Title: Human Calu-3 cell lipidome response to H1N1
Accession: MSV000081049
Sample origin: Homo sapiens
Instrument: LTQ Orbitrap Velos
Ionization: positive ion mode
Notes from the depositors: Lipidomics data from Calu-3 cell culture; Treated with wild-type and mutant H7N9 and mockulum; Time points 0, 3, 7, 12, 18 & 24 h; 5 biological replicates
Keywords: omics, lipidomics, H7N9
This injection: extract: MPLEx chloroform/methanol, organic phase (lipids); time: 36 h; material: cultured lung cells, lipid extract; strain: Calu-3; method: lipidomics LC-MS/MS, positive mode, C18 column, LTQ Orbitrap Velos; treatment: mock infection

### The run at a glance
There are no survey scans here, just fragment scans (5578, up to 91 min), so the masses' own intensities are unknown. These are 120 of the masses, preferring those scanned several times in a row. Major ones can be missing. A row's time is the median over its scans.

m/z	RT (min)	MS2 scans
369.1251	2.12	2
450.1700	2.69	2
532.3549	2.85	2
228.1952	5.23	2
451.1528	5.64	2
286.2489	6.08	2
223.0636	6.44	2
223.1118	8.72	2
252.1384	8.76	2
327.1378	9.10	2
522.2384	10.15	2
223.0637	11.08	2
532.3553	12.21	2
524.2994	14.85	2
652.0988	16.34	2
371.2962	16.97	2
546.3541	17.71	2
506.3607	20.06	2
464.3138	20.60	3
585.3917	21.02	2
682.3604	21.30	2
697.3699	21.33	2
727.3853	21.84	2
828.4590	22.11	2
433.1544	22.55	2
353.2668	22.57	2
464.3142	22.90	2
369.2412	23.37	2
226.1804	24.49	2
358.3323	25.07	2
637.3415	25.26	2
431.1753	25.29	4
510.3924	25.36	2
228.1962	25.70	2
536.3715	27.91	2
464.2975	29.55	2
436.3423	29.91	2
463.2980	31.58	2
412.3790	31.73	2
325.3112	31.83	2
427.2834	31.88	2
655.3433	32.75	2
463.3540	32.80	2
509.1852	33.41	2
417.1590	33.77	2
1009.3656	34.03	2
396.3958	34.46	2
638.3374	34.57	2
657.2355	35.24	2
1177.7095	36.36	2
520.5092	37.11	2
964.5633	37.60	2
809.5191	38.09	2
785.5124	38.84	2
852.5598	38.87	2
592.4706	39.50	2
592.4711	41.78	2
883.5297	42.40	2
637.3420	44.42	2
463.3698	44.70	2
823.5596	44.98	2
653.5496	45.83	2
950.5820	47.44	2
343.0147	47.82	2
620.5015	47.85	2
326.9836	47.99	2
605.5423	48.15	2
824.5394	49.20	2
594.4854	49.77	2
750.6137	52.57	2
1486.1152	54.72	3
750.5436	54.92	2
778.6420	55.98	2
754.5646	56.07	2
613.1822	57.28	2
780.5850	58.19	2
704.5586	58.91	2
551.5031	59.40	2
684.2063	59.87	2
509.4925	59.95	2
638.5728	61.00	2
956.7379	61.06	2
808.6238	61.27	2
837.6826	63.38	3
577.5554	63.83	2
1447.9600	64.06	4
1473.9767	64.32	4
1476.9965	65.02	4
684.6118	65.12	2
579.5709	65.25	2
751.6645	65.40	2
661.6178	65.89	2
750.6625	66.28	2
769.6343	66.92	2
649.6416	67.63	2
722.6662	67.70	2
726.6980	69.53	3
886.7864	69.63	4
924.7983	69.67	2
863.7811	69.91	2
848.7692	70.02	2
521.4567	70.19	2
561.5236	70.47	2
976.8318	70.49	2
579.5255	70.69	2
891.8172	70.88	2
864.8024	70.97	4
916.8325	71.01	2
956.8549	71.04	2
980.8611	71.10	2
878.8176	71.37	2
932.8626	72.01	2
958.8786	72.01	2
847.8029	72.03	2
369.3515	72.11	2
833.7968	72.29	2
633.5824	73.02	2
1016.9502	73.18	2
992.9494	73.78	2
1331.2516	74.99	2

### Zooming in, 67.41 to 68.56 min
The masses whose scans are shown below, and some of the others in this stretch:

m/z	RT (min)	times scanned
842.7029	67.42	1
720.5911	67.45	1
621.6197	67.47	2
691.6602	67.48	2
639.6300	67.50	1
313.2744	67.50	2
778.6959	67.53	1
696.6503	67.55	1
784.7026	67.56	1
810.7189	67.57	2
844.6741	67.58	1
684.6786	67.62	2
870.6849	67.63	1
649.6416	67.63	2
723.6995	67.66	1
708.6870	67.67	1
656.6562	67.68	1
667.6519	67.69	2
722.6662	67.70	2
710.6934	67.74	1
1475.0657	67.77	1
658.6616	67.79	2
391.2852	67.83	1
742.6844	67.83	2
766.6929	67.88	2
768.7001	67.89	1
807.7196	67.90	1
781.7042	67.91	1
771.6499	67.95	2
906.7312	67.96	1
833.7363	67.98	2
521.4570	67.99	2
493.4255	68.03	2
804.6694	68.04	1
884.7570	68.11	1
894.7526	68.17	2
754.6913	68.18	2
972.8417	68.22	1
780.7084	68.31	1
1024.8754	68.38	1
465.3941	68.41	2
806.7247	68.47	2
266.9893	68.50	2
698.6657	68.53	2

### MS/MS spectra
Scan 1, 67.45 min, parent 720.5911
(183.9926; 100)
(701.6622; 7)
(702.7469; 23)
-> Ion formula probably C40H83NO7P+. A better scan would help confirm this.

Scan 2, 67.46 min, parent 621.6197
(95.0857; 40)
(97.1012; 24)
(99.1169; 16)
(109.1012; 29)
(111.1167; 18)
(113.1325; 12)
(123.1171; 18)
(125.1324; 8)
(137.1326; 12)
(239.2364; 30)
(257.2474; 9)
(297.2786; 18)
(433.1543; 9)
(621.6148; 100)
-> Candidate ion formulas, none certain: C41H81O3+, score 0.72. The first would be C41H80O3 as [M+H]+. Under C41H81O3+: assigned ions: 297.2786 C19H37O2+, 257.2474 C16H33O2+, 239.2364 C16H31O+, 137.1326 C10H17+, 125.1324 C9H17+, 123.1171 C9H15+, 113.1325 C8H17+, 111.1167 C8H15+, 109.1012 C8H13+, 99.1169 C7H15+, 97.1012 C7H13+, 95.0857 C7H11+.

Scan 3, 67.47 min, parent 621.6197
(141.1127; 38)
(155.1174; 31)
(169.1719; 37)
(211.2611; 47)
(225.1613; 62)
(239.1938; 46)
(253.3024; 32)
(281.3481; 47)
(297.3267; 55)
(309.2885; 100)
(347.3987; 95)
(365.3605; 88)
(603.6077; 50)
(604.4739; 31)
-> Neutral losses: H2O to 603.6077. Low-mass fragments fit 141.1127 C6H13N4+.

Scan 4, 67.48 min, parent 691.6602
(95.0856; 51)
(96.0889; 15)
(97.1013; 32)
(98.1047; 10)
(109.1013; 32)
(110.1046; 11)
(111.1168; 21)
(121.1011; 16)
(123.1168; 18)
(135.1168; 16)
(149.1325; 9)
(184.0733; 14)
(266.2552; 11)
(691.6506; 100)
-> Candidate ion formulas, none certain: C45H87O4+, score 0.62. The first would be C45H86O4 as [M+H]+. Under C45H87O4+: assigned product ions: 149.1325 C11H17+, 135.1168 C10H15+, 123.1168 C9H15+, 121.1011 C9H13+, 111.1168 C8H15+, 109.1013 C8H13+, 97.1013 C7H13+, 95.0856 C7H11+.

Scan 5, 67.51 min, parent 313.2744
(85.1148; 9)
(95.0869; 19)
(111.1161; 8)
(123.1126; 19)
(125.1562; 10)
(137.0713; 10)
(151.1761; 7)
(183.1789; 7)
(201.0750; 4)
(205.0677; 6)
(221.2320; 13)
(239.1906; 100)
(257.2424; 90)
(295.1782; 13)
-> The ion is C19H37O3+. A better scan would help confirm this.

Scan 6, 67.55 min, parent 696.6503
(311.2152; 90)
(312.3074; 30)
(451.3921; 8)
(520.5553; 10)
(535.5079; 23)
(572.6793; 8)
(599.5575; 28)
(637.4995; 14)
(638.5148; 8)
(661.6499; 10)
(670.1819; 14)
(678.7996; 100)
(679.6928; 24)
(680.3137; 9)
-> Ion formula probably C43H86NO5+. Some main peaks are unassigned, so the spectrum may be mixed.

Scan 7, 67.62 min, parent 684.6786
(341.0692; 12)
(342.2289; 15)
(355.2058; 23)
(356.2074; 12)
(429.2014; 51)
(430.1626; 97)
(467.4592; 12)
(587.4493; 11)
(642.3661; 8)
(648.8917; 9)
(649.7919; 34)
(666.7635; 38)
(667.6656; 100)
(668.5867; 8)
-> Likely siloxane background ion. A better scan would help confirm this. Confidence 0.93.

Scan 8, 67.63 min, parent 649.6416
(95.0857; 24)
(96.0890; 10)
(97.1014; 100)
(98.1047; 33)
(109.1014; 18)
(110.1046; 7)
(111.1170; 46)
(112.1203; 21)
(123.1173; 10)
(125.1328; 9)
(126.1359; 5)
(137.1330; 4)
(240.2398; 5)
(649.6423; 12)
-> Low-mass fragments fit 125.1328 C9H17+, 123.1173 C9H15+, 111.1170 C8H15+, 109.1014 C8H13+, 97.1014 C7H13+, 95.0857 C7H11+.

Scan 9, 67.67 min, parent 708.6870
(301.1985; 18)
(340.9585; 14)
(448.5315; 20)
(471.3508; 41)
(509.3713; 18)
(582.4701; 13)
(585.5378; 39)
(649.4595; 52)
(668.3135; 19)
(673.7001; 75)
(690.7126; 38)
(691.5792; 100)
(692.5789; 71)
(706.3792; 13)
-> Ion formula probably C45H90NO4+. A better scan would help confirm this. Some main peaks are unassigned, so the spectrum may be mixed.

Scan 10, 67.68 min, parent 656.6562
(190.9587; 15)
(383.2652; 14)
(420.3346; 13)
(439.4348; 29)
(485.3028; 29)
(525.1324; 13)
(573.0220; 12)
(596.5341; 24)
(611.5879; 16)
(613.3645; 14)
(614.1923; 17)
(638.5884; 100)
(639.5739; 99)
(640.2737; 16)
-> Ion formula probably C41H86NO4+. A better scan would help confirm this.

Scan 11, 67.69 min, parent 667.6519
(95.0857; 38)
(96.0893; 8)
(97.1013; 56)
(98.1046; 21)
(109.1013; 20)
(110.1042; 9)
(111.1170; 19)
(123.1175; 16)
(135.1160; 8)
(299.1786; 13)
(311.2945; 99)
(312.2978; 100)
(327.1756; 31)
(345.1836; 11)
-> Low-mass fragments fit 123.1175 C9H15+, 111.1170 C8H15+, 109.1013 C8H13+, 97.1013 C7H13+, 95.0857 C7H11+.

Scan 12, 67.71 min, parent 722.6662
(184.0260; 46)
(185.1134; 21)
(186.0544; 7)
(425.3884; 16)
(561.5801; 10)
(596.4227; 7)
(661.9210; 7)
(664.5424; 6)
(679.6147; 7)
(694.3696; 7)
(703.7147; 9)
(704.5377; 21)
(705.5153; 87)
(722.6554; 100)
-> The ion is C45H88NO5+. A better scan would help confirm this.

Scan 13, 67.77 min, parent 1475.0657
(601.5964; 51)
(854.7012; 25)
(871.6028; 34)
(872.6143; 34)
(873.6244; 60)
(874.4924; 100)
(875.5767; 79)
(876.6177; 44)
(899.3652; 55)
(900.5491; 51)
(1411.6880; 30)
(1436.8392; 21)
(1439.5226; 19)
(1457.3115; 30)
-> Ion formula probably C81H154NO17P2+. Another ion of the same compound would help confirm this. Some main peaks are unassigned, so the spectrum may be mixed.

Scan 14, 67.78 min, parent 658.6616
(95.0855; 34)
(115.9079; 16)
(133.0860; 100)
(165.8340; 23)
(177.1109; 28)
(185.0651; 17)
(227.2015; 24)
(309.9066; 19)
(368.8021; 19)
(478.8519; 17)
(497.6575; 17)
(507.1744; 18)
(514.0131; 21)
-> Low-mass fragments fit 133.0860 C6H13O3+, 95.0855 C7H11+. Commonly read as 133.0860 (polyethylene glycol unit), though other structures fit.

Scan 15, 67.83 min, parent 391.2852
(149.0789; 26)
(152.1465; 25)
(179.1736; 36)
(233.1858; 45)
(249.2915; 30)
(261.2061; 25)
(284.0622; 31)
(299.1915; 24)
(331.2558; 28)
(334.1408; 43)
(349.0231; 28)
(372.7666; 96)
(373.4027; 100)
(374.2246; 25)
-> Ion formula probably C24H39O4+. A better scan would help confirm this.

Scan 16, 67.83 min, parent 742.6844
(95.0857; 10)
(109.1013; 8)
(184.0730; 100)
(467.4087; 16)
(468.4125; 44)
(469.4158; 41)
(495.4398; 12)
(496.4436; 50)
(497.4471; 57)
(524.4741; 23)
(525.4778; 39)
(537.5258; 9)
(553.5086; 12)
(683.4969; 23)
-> Low-mass fragments fit 109.1013 C8H13+, 95.0857 C7H11+.

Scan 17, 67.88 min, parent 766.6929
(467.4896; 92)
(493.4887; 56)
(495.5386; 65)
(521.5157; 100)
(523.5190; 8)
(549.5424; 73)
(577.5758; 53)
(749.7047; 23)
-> Ion formula probably C47H92NO6+.

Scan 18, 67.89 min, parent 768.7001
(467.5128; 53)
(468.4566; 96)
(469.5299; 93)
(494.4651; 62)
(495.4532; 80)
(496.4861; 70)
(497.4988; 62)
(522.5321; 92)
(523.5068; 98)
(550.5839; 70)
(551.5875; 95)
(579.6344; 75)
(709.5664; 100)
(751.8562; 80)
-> Ion formula probably C47H92NO6+. What was isolated is the M+2 isotope of that ion.

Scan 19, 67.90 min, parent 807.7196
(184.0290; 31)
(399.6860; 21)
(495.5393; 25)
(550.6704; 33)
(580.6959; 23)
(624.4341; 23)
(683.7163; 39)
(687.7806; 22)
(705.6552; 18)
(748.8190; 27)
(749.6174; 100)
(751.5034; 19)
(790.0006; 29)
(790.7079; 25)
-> The ion is C49H95N2O6+. Another ion of the same compound would help confirm this.

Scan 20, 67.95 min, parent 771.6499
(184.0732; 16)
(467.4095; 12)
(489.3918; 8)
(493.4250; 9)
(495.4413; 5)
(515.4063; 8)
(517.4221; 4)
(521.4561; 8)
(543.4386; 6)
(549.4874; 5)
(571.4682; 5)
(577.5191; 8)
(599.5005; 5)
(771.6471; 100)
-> No confident match or formula.

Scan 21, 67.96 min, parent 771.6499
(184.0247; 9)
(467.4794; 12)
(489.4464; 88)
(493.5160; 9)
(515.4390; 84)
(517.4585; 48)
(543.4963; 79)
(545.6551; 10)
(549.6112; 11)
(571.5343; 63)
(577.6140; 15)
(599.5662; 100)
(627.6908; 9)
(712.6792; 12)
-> The ion is C47H88NaO6+. A better scan would help confirm this.

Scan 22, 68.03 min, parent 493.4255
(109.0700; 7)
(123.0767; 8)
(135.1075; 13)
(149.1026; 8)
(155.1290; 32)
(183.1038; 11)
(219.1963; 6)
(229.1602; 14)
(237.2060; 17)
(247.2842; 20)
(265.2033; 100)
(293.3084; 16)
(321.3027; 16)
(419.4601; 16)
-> The ion is C31H57O4+. A better scan would help confirm this.

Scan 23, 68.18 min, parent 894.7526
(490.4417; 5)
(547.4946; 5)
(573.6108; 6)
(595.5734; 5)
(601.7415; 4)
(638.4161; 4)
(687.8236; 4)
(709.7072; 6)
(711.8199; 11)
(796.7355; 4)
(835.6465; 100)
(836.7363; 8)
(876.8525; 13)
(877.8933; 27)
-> Ion formula probably C57H100NO6+. A better scan would help confirm this.

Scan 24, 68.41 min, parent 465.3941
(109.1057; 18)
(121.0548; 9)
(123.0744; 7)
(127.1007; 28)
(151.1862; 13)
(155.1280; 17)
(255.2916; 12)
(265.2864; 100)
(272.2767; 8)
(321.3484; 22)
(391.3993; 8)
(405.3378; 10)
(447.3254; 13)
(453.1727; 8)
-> The ion is C29H53O4+. A better scan would help confirm this.

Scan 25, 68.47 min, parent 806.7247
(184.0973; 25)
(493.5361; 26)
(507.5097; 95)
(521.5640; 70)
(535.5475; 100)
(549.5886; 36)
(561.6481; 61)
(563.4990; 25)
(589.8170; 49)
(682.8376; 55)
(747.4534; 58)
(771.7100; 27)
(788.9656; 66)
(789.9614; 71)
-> Ion formula probably C50H96NO6+.

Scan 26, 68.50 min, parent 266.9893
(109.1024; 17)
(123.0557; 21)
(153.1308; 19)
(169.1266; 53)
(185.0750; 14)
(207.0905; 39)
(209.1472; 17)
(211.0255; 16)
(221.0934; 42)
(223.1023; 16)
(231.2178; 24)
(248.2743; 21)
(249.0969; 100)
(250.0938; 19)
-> Likely inorganic or metal-containing ion. A better scan would help confirm this. Confidence 0.78.

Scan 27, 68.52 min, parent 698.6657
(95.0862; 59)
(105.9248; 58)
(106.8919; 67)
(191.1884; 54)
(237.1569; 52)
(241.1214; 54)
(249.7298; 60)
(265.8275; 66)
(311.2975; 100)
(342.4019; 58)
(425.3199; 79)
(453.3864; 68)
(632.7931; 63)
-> Ion formula probably C43H88NO5+.

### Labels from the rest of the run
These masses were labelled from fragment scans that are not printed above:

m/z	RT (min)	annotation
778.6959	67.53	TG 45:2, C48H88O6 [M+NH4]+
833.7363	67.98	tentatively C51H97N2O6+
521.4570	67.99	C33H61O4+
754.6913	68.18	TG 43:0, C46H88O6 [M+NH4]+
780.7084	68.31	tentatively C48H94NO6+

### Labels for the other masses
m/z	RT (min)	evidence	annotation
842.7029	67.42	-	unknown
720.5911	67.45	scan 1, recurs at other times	tentatively C40H83NO7P+ (perhaps background, or a peak's tail)
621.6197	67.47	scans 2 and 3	unknown
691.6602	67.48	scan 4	unknown
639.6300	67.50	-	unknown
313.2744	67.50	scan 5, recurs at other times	probably C19H37O3+ (perhaps background, or a peak's tail)
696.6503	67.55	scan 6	tentatively C43H86NO5+ (the spectrum may be mixed)
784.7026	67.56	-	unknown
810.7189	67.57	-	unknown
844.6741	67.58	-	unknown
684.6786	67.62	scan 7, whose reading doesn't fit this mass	unknown
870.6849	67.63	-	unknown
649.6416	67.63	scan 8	unknown
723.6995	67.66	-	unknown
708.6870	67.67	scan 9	tentatively C45H90NO4+ (the spectrum may be mixed)
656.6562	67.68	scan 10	tentatively C41H86NO4+
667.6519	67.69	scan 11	unknown
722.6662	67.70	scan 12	probably C45H88NO5+
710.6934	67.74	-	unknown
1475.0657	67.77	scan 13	tentatively C81H154NO17P2+ (the spectrum may be mixed)
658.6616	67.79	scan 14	unknown
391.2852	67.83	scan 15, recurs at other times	tentatively C24H39O4+ (perhaps background, or a peak's tail)
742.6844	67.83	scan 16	unknown
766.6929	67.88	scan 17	tentatively C47H92NO6+
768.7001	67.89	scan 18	perhaps an isotope peak of C47H92NO6+
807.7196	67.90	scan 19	probably C49H95N2O6+
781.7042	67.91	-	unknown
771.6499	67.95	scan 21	probably C47H88NaO6+
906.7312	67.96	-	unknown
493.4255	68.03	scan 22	probably C31H57O4+
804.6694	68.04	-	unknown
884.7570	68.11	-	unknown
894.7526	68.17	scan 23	tentatively C57H100NO6+
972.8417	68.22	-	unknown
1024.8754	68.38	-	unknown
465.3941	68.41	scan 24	probably C29H53O4+
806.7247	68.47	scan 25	tentatively C50H96NO6+
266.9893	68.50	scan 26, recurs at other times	probably an inorganic or metal-containing ion (perhaps background, or a peak's tail)
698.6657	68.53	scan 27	tentatively C43H88NO5+